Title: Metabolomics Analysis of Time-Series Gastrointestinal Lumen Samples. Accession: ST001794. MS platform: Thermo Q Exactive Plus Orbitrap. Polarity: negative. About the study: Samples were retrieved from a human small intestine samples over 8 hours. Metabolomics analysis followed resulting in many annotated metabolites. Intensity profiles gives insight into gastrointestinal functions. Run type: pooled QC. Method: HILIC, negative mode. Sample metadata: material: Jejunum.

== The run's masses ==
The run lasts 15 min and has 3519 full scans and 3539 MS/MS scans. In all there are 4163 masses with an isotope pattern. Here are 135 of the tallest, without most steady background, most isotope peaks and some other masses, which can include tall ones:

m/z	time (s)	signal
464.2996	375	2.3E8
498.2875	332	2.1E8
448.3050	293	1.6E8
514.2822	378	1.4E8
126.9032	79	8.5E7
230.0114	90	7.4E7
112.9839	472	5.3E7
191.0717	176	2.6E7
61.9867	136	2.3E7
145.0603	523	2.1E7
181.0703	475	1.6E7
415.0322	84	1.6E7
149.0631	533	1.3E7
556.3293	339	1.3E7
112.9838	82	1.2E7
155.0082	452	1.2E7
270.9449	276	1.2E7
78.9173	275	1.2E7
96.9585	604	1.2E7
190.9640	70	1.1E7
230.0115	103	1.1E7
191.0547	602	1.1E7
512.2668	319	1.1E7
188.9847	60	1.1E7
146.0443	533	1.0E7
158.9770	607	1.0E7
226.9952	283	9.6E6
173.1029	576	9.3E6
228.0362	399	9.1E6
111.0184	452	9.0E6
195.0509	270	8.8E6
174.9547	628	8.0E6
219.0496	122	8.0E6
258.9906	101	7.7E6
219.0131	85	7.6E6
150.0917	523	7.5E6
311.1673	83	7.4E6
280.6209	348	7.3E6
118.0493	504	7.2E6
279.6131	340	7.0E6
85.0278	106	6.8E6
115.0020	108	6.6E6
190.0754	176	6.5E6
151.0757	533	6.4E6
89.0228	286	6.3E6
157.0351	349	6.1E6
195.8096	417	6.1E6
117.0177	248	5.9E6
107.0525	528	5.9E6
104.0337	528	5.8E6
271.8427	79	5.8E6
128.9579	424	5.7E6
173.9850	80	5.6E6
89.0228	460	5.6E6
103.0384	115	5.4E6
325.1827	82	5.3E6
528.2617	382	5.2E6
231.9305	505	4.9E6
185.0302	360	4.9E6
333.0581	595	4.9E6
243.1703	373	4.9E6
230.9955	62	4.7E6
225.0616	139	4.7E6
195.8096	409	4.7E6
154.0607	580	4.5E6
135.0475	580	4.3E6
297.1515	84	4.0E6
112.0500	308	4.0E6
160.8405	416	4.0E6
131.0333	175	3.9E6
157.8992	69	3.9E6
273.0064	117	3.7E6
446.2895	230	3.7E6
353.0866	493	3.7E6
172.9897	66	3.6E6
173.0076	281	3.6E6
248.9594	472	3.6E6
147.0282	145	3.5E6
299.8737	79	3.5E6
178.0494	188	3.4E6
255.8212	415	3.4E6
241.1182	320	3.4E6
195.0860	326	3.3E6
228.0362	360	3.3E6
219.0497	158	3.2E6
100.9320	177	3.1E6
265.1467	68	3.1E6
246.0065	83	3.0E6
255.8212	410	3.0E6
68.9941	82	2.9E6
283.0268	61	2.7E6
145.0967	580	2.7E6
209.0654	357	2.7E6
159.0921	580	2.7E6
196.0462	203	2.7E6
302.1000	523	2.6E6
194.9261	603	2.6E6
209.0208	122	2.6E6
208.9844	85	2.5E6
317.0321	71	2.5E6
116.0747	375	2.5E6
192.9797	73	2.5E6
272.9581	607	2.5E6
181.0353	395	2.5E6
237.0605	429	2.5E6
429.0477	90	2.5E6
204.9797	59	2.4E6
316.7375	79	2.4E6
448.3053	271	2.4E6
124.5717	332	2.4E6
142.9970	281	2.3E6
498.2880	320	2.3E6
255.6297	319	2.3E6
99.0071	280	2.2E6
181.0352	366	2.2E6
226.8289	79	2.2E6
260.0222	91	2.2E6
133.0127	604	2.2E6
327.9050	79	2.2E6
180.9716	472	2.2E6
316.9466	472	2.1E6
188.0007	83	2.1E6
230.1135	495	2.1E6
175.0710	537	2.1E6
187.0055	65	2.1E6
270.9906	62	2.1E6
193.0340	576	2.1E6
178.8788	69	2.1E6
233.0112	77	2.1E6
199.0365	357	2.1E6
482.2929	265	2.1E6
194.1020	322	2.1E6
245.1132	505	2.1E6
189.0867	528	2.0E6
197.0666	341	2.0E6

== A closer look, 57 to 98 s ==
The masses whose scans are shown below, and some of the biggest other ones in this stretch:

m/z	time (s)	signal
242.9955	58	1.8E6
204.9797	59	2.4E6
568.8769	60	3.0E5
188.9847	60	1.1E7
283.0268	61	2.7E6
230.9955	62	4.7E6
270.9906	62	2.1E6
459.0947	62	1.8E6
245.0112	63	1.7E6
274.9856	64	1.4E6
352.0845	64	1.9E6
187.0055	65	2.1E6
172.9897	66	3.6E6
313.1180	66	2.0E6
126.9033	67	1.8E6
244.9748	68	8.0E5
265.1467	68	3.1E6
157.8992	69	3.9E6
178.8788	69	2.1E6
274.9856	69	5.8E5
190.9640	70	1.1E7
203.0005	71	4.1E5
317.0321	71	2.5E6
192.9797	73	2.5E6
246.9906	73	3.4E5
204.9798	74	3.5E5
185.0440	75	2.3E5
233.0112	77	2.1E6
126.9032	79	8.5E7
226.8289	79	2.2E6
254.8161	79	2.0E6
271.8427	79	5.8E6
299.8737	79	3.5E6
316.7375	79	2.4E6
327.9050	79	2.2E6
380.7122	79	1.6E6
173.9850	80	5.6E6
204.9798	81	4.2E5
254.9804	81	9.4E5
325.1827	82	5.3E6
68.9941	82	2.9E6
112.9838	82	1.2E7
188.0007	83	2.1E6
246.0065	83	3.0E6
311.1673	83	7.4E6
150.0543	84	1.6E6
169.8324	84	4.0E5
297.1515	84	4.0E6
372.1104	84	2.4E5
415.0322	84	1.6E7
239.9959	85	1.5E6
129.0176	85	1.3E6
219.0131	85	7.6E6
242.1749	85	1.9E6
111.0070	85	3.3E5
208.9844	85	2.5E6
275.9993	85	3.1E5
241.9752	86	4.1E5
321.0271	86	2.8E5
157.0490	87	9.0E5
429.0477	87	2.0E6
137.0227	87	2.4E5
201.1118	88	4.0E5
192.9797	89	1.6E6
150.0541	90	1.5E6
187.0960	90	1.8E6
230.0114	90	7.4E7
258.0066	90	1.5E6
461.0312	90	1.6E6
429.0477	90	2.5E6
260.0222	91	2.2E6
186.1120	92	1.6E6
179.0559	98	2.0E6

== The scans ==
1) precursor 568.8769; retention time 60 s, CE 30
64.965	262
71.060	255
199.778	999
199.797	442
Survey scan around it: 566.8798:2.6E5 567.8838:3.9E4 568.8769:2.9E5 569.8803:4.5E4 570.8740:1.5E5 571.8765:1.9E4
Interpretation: Reads as inorganic or metal-containing ion.

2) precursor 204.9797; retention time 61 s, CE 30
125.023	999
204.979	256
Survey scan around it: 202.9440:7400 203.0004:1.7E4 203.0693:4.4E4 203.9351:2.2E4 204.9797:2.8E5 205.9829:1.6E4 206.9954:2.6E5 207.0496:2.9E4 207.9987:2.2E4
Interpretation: Likely formula C6H6O6S ([M-H]-, ion C6H5O6S-).
Peak assignments: 204.979 C6H5O6S- (precursor); 125.023 C6H5O3- (SO3 lost)
Ranked candidates for C6H6O6S [M-H]-: 0.22 O=S(=O)(O)Oc1cc(O)cc(O)c1; 0.06 Pyrogallol-2-O-sulfate, O=S(=O)(O)Oc1c(O)cccc1O; 0.05 Pyrogallol-1-O-sulphate, O=S(=O)(O)Oc1cccc(O)c1O; 0.67 none of these

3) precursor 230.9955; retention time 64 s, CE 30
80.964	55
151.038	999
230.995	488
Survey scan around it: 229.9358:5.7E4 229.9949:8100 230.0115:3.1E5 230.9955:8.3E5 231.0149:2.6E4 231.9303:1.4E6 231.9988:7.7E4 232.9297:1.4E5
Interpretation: Likely formula C8H8O6S ([M-H]-, ion C8H7O6S-).
Peak assignments: 230.995 C8H7O6S- (precursor); 151.038 C8H7O3- (SO3 lost); 80.964 HO3S- (C8H6O3 lost)
Ranked candidates for C8H8O6S [M-H]-: 0.19 2-[4-(sulfooxy)phenyl]acetic acid, O=C(O)Cc1ccc(OS(=O)(=O)O)cc1; 0.04 3-Hydroxyphenylaceitic acid sulfate, O=C(O)Cc1cccc(OS(=O)(=O)O)c1; 0.77 none of these

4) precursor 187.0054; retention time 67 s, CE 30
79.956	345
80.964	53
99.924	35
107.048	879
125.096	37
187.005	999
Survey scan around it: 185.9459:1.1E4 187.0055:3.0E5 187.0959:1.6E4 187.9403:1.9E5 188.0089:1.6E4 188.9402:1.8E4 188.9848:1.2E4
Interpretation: Likely formula C7H8O4S ([M-H]-, ion C7H7O4S-). Class: Organic sulfuric acids and derivatives.
Peak assignments: 187.005 C7H7O4S- (precursor); 107.048 C7H7O- (SO3 lost); 80.964 HO3S- (C7H6O lost)
Ranked candidates for C7H8O4S [M-H]-: 0.37 p-Cresol sulfate, Cc1ccc(OS(=O)(=O)O)cc1; 0.05 o-cresol sulfate, Cc1ccccc1OS(=O)(=O)O; 0.58 none of these

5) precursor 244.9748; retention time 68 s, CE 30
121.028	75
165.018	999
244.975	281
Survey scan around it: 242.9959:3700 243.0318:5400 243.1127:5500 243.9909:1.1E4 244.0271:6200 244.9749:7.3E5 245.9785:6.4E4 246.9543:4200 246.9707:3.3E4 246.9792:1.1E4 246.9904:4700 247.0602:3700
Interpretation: Likely formula C8H6O7S ([M-H]-, ion C8H5O7S-).
Peak assignments: 244.975 C8H5O7S- (precursor); 165.018 C8H5O4- (SO3 lost); 121.028 C7H5O2- (CO5S lost)
Ranked candidates for C8H6O7S [M-H]-: 0.06 3-sulfooxycarbonylbenzoic acid, O=C(O)c1cccc(C(=O)OS(=O)(=O)O)c1; 0.04 O=Cc1cc(OS(=O)(=O)O)cc(C(=O)O)c1 (in silico); 0.03 4-sulfooxycarbonylbenzoic acid, O=C(O)c1ccc(C(=O)OS(=O)(=O)O)cc1; 0.03 O=Cc1ccc(OS(=O)(=O)O)c(C(=O)O)c1 (in silico); 0.84 none of these

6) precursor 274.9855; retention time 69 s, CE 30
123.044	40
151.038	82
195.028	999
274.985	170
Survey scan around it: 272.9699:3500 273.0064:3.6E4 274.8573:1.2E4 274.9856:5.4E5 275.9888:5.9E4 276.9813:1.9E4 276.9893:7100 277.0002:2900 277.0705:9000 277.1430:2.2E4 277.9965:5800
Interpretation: Likely formula C9H8O8S ([M-H]-, ion C9H7O8S-).
Peak assignments: 274.985 C9H7O8S- (precursor); 195.028 C9H7O5- (SO3 lost); 151.038 C8H7O3- (CO5S lost)
Ranked candidates for C9H8O8S [M-H]-: 0.13 3-[4-hydroxy-3-(sulfooxy)phenyl]-2-oxopropanoic acid, O=C(O)C(=O)Cc1ccc(O)c(OS(=O)(=O)O)c1; 0.03 3-(4,5-dihydroxy-2-sulfooxyphenyl)prop-2-enoic acid, O=C(O)C=Cc1cc(O)c(O)cc1OS(=O)(=O)O; 0.84 none of these

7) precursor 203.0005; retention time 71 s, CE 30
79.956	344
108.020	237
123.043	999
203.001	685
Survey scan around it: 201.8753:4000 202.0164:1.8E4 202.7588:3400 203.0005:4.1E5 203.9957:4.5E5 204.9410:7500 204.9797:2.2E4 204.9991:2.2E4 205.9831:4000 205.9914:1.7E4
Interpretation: Likely formula C7H8O5S ([M-H]-, ion C7H7O5S-). Class: Organic sulfuric acids and derivatives.
Peak assignments: 203.001 C7H7O5S- (precursor); 123.043 C7H7O2- (SO3 lost)
Ranked candidates for C7H8O5S [M-H]-: 0.26 2-Methoxyphenol sulfate, COc1ccccc1OS(=O)(=O)O; 0.07 3-Methoxyphenol sulfate, COc1cccc(OS(=O)(=O)O)c1; 0.67 none of these

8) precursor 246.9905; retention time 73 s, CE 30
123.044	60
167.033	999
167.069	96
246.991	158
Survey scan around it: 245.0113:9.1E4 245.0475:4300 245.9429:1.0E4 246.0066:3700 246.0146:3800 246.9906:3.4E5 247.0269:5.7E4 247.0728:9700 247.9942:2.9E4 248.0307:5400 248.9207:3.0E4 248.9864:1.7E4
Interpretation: Likely formula C8H8O7S ([M-H]-, ion C8H7O7S-).
Peak assignments: 246.991 C8H7O7S- (precursor); 167.033 C8H7O4- (SO3 lost); 123.044 C7H7O2- (CO5S lost)
Ranked candidates for C8H8O7S [M-H]-: 0.12 2-[4-hydroxy-3-(sulfooxy)phenyl]acetic acid, O=C(O)Cc1ccc(O)c(OS(=O)(=O)O)c1; 0.07 vanillic acid sulfateacid lactone, COc1cc(C(=O)O)ccc1OS(=O)(=O)O; 0.05 4-methoxy-3-(sulfooxy)benzoic acid, COc1ccc(C(=O)O)cc1OS(=O)(=O)O; 0.76 none of these

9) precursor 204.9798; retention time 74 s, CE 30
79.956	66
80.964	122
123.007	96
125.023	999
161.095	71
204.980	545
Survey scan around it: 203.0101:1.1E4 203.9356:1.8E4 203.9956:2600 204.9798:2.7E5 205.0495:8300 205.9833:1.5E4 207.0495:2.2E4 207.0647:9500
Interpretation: Likely formula C6H6O6S ([M-H]-, ion C6H5O6S-). Class: Organic sulfuric acids and derivatives.
Peak assignments: 204.980 C6H5O6S- (precursor); 125.023 C6H5O3- (SO3 lost); 80.964 HO3S- (C6H4O3 lost)
Ranked candidates for C6H6O6S [M-H]-: 0.06 Pyrogallol-2-O-sulfate, O=S(=O)(O)Oc1c(O)cccc1O; 0.06 4-hydroxycatechol sulfate, O=S(=O)(O)Oc1cc(O)ccc1O; 0.04 Pyrogallol-1-O-sulphate, O=S(=O)(O)Oc1cccc(O)c1O; 0.04 (3,4-dihydroxyphenyl) hydrogen sulfate, O=S(=O)(O)Oc1ccc(O)c(O)c1 (in silico); 0.80 none of these

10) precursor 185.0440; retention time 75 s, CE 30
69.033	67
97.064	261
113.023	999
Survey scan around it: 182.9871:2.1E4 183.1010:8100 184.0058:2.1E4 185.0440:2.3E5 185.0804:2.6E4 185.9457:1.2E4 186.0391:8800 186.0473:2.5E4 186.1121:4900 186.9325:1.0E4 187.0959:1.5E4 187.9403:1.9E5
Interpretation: Likely formula C8H10O5 ([M-H]-, ion C8H9O5-).
Peak assignments: 113.023 C5H5O3- (C3H4O2 lost); 97.064 C6H9O- (C2O4 lost); 69.033 C4H5O- (C4H4O4 lost)
Ranked candidates for C8H10O5 [M-H]-: 0.11 3-(2,6-dioxooxan-3-yl)propanoic acid, O=C(O)CCC1CCC(=O)OC1=O; 0.89 none of these

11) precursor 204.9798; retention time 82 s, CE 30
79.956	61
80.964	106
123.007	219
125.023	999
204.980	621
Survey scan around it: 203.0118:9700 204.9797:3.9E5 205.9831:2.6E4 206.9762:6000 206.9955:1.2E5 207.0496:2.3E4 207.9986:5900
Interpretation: Likely formula C6H6O6S ([M-H]-, ion C6H5O6S-). Class: Organic sulfuric acids and derivatives.
Peak assignments: 204.980 C6H5O6S- (precursor); 125.023 C6H5O3- (SO3 lost); 80.964 HO3S- (C6H4O3 lost)
Ranked candidates for C6H6O6S [M-H]-: 0.06 Pyrogallol-2-O-sulfate, O=S(=O)(O)Oc1c(O)cccc1O; 0.06 4-hydroxycatechol sulfate, O=S(=O)(O)Oc1cc(O)ccc1O; 0.04 Pyrogallol-1-O-sulphate, O=S(=O)(O)Oc1cccc(O)c1O; 0.04 (3,4-dihydroxyphenyl) hydrogen sulfate, O=S(=O)(O)Oc1ccc(O)c(O)c1 (in silico); 0.80 none of these

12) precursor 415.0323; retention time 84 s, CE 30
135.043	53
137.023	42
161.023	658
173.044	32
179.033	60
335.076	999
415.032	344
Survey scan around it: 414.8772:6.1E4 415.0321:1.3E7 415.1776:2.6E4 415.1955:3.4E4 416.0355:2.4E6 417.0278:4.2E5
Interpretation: Ion formula probably C16H15O11S-.
Peak assignments: 415.032 C16H15O11S- (precursor); 335.076 C16H15O8- (SO3 lost); 179.033 C9H7O4-; 161.023 C9H5O3-; 137.023 C7H5O3-; 135.043 C8H7O2-
Ranked candidates for C16H16O11S [M-H]-: 0.27 O=C(C=Cc1ccc(O)c(O)c1)OC1CC(C(=O)O)=CC(O)C1OS(=O)(=O)O; 0.73 none of these

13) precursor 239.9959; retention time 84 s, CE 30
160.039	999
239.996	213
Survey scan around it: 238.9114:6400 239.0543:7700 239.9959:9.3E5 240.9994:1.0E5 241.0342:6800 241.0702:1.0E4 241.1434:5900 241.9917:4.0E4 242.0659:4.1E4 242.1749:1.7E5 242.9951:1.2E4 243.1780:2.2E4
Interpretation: Likely formula C9H7NO5S ([M-H]-, ion C9H6NO5S-). This scan alone may not settle the call.
Peak assignments: 239.996 C9H6NO5S- (precursor); 160.039 C9H6NO2- (SO3 lost)

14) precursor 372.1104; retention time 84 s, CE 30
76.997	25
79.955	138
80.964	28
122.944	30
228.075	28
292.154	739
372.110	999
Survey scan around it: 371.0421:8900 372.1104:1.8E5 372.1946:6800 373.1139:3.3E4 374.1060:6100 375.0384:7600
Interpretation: Likely formula C16H23NO7S ([M-H]-, ion C16H22NO7S-).
Peak assignments: 372.110 C16H22NO7S- (precursor); 292.154 C16H22NO4- (SO3 lost)

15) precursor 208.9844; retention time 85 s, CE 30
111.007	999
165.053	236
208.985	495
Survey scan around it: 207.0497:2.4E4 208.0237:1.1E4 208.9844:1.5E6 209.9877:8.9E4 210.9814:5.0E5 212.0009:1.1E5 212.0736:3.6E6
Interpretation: Ion formula probably C6H6ClO6-. This ion alone may not settle the call.
Peak assignments: 208.985 C6H6ClO6- (precursor); 111.007 C5H3O3- (CH3ClO3 lost)

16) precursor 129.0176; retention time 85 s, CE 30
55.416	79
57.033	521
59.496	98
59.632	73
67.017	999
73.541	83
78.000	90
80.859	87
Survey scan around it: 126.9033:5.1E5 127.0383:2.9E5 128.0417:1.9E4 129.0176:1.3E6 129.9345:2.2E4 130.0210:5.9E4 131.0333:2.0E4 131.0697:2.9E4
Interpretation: Likely formula C5H6O4 ([M-H]-, ion C5H5O4-). This scan alone may not settle the call.
Peak assignments: 67.017 C4H3O- (CH2O3 lost); 57.033 C3H5O- (C2O3 lost)

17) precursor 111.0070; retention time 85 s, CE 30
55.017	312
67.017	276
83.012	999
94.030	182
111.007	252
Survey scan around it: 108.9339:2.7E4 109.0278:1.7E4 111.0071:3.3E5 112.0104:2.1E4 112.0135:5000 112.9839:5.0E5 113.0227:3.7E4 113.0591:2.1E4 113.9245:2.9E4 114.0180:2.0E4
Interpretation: Likely formula C5H4O3 ([M-H]-, ion C5H3O3-).
Peak assignments: 111.007 C5H3O3- (precursor); 83.012 C4H3O2- (CO lost); 67.017 C4H3O- (CO2 lost); 55.017 C3H3O- (C2O2 lost)
Ranked candidates for C5H4O3 [M-H]-: 0.12 3-hydroxy-2H-pyran-2-one, O=c1occcc1O; 0.07 3-Hydroxy-4H-pyran-4-one, O=c1ccocc1O; 0.06 4-hydroxyfuran-3-carbaldehyde, O=Cc1cocc1O; 0.04 5-hydroxyfuran-2-carbaldehyde, O=Cc1ccc(O)o1; 0.03 5-oxo-2H-furan-3-carbaldehyde, O=CC1=CC(=O)OC1; 0.68 none of these

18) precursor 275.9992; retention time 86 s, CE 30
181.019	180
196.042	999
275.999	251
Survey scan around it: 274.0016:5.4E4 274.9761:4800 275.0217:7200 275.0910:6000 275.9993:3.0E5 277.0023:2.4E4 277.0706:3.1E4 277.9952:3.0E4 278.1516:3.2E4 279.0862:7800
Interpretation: Likely formula C9H11NO5S2 ([M-H]-, ion C9H10NO5S2-).
Peak assignments: 275.999 C9H10NO5S2- (precursor); 196.042 C9H10NO2S- (SO3 lost)

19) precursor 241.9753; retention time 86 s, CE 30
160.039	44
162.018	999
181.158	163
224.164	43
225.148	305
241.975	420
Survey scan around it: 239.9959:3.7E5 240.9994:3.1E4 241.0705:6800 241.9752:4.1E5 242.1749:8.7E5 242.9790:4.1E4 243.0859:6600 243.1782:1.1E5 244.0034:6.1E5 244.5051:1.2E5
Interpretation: Ion formula probably C8H4NO6S-. The spectrum may be mixed.
Ranked candidates for C8H5NO6S [M-H]-: 0.16 (2,3-dioxo-1H-indol-5-yl) hydrogen sulfate, O=C1Nc2ccc(OS(=O)(=O)O)cc2C1=O; 0.06 (1,3-dioxoisoindol-2-yl) hydrogen sulfate, O=C1c2ccccc2C(=O)N1OS(=O)(=O)O; 0.03 O=C1NC(=O)c2cc(OS(=O)(=O)O)ccc21 (in silico); 0.75 none of these

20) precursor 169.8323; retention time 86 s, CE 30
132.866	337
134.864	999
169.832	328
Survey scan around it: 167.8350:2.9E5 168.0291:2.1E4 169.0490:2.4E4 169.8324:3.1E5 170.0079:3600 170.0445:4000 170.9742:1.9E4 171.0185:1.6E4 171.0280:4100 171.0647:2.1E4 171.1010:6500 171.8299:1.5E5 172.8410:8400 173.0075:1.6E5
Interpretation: Reads as inorganic or metal-containing ion. This scan alone may not settle the call.

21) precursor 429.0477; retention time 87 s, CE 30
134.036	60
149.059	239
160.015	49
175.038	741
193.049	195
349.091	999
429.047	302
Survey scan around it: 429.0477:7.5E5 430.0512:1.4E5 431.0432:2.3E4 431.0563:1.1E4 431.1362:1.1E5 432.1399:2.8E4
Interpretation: Likely formula C17H18O11S ([M-H]-, ion C17H17O11S-). Class: Cinnamic acids and derivatives.
Peak assignments: 429.047 C17H17O11S- (precursor); 349.091 C17H17O8- (SO3 lost); 193.049 C10H9O4-; 175.038 C10H7O3-; 149.059 C9H9O2-
Ranked candidates for C17H18O11S [M-H]-: 0.13 COc1cc(C=CC(=O)OC2CC3(O)CC(OC3=O)C2O)ccc1OS(=O)(=O)O (in silico); 0.04 COc1cc(C=CC(=O)OC2C(O)CC3(O)CC2OC3=O)ccc1OS(=O)(=O)O (in silico); 0.03 COc1cc(C=CC(=O)OC2CC(C(=O)O)=CC(O)C2OS(=O)(=O)O)ccc1O (in silico); 0.80 none of these

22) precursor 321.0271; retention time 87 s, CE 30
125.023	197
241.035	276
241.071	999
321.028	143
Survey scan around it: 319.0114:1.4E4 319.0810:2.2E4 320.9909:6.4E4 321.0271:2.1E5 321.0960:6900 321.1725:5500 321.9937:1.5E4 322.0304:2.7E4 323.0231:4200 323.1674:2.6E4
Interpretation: Likely formula C9H10O7S ([M+CH3COO]-, ion C11H13O9S-). This ion alone may not settle the call.
Peak assignments: 321.028 C11H13O9S- (precursor); 241.071 C11H13O6- (SO3 lost); 125.023 C6H5O3- (C5H8O6S lost)

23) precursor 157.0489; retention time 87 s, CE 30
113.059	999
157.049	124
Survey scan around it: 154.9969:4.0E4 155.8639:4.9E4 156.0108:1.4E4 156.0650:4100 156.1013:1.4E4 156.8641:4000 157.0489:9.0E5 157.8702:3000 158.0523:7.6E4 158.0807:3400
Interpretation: Likely formula C7H10O4 ([M-H]-, ion C7H9O4-). This scan alone may not settle the call.
Peak assignments: 157.049 C7H9O4- (precursor); 113.059 C6H9O2- (CO2 lost)

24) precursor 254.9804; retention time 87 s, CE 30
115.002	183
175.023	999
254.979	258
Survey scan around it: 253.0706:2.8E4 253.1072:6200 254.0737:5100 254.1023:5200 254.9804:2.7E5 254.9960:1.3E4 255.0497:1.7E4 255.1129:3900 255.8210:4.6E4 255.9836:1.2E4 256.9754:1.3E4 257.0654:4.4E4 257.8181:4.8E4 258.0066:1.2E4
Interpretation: Likely formula C6H8O9S ([M-H]-, ion C6H7O9S-).
Peak assignments: 254.979 C6H7O9S- (precursor); 175.023 C6H7O6- (SO3 lost); 115.002 C4H3O4- (C2H4O5S lost)
Ranked candidates for C6H8O9S [M-H]-: 0.24 ascorbic acid 2-sulfate, O=C1OC(C(O)CO)C(O)=C1OS(=O)(=O)O; 0.08 Ascorbic acid 3-sulfate, O=C1OC(C(O)CO)C(OS(=O)(=O)O)=C1O; 0.68 none of these

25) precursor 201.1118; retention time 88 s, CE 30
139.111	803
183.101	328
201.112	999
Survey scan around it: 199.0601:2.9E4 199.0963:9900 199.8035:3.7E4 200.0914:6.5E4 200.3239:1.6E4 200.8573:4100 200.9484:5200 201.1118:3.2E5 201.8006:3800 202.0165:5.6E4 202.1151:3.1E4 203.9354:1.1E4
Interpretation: Likely Sebacic acid, O=C(O)CCCCCCCCC(=O)O (C10H18O4, [M-H]-). Class: Fatty Acyls.
Peak assignments: 201.112 C10H17O4- (precursor); 183.101 C10H15O3- (H2O lost); 139.111 C9H15O- (CH2O3 lost)
Ranked candidates for C10H18O4 [M-H]-: 0.81 Sebacic acid, O=C(O)CCCCCCCCC(=O)O; 0.19 none of these

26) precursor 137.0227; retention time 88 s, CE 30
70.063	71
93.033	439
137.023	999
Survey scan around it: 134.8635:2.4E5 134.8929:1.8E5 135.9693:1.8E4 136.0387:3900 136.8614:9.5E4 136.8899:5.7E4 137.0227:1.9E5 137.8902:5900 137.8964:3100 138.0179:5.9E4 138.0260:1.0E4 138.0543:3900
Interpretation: Likely formula C7H6O3 ([M-H]-, ion C7H5O3-).
Peak assignments: 137.023 C7H5O3- (precursor); 93.033 C6H5O- (CO2 lost)

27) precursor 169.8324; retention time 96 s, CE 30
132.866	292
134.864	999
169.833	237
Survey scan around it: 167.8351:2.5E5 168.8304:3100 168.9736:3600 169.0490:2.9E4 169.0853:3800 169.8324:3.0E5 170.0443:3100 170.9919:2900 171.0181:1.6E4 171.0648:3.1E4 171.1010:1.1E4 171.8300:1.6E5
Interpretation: Reads as inorganic or metal-containing ion. This scan alone may not settle the call.

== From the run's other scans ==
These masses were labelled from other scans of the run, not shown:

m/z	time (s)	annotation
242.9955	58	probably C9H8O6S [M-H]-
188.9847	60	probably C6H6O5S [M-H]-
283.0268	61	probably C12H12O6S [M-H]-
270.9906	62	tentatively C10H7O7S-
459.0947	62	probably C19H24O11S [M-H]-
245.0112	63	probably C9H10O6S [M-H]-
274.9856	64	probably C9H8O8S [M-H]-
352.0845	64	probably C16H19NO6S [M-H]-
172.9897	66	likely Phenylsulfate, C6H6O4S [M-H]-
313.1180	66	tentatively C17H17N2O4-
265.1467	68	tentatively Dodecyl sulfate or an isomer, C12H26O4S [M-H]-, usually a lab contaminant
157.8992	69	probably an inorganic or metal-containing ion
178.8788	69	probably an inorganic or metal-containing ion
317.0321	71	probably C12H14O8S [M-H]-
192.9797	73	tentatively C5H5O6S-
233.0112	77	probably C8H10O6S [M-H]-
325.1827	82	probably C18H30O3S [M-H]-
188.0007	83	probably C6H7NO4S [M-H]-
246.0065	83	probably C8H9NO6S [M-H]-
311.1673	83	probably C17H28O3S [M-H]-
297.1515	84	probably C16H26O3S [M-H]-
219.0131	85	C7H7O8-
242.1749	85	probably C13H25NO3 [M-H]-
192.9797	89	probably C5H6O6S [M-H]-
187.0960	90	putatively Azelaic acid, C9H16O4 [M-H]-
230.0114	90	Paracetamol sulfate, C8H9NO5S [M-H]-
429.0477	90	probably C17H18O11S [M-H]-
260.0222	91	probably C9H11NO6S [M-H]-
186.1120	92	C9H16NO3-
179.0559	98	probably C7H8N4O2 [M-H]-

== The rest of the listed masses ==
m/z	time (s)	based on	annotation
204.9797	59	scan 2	probably C6H6O6S [M-H]-
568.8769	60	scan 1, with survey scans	probably an isotope peak of 566.8798
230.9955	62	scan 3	probably C8H8O6S [M-H]-
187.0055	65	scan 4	probably C7H8O4S [M-H]-
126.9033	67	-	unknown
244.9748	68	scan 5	probably C8H6O7S [M-H]-
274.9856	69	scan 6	probably C9H8O8S [M-H]-
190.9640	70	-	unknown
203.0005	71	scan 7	probably C7H8O5S [M-H]-
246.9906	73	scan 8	probably C8H8O7S [M-H]-
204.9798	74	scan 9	probably C6H6O6S [M-H]-
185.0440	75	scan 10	probably C8H10O5 [M-H]-
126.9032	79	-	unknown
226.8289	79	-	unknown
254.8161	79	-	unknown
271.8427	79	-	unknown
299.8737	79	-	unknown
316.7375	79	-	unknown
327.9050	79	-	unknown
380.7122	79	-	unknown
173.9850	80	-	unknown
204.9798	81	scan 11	probably C6H6O6S [M-H]-
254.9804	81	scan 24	probably C6H8O9S [M-H]-
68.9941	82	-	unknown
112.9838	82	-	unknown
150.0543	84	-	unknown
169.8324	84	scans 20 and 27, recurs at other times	probably an inorganic or metal-containing ion (perhaps background, or a peak's tail)
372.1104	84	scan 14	probably C16H23NO7S [M-H]-
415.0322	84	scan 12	tentatively C16H15O11S-
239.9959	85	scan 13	probably C9H7NO5S [M-H]-
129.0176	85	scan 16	probably C5H6O4 [M-H]-
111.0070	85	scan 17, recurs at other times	probably C5H4O3 [M-H]- (perhaps background, or a peak's tail)
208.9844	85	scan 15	tentatively C6H6ClO6-
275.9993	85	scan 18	probably C9H11NO5S2 [M-H]-
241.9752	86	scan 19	tentatively C8H4NO6S- (the spectrum may be mixed)
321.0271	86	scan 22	probably C9H10O7S [M+CH3COO]-
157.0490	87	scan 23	probably C7H10O4 [M-H]-
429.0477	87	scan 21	probably C17H18O11S [M-H]-
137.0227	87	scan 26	probably C7H6O3 [M-H]-
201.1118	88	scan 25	likely Sebacic acid, C10H18O4 [M-H]-
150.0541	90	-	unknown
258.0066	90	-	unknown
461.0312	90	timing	probably [2M-H]- of the molecule that gives 230.0114 (Paracetamol sulfate)

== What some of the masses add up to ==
- At 90 s, 2 masses probably come from one molecule, Paracetamol sulfate (C8H9NO5S): 230.0114 [M-H]- and 461.0312 [2M-H]-.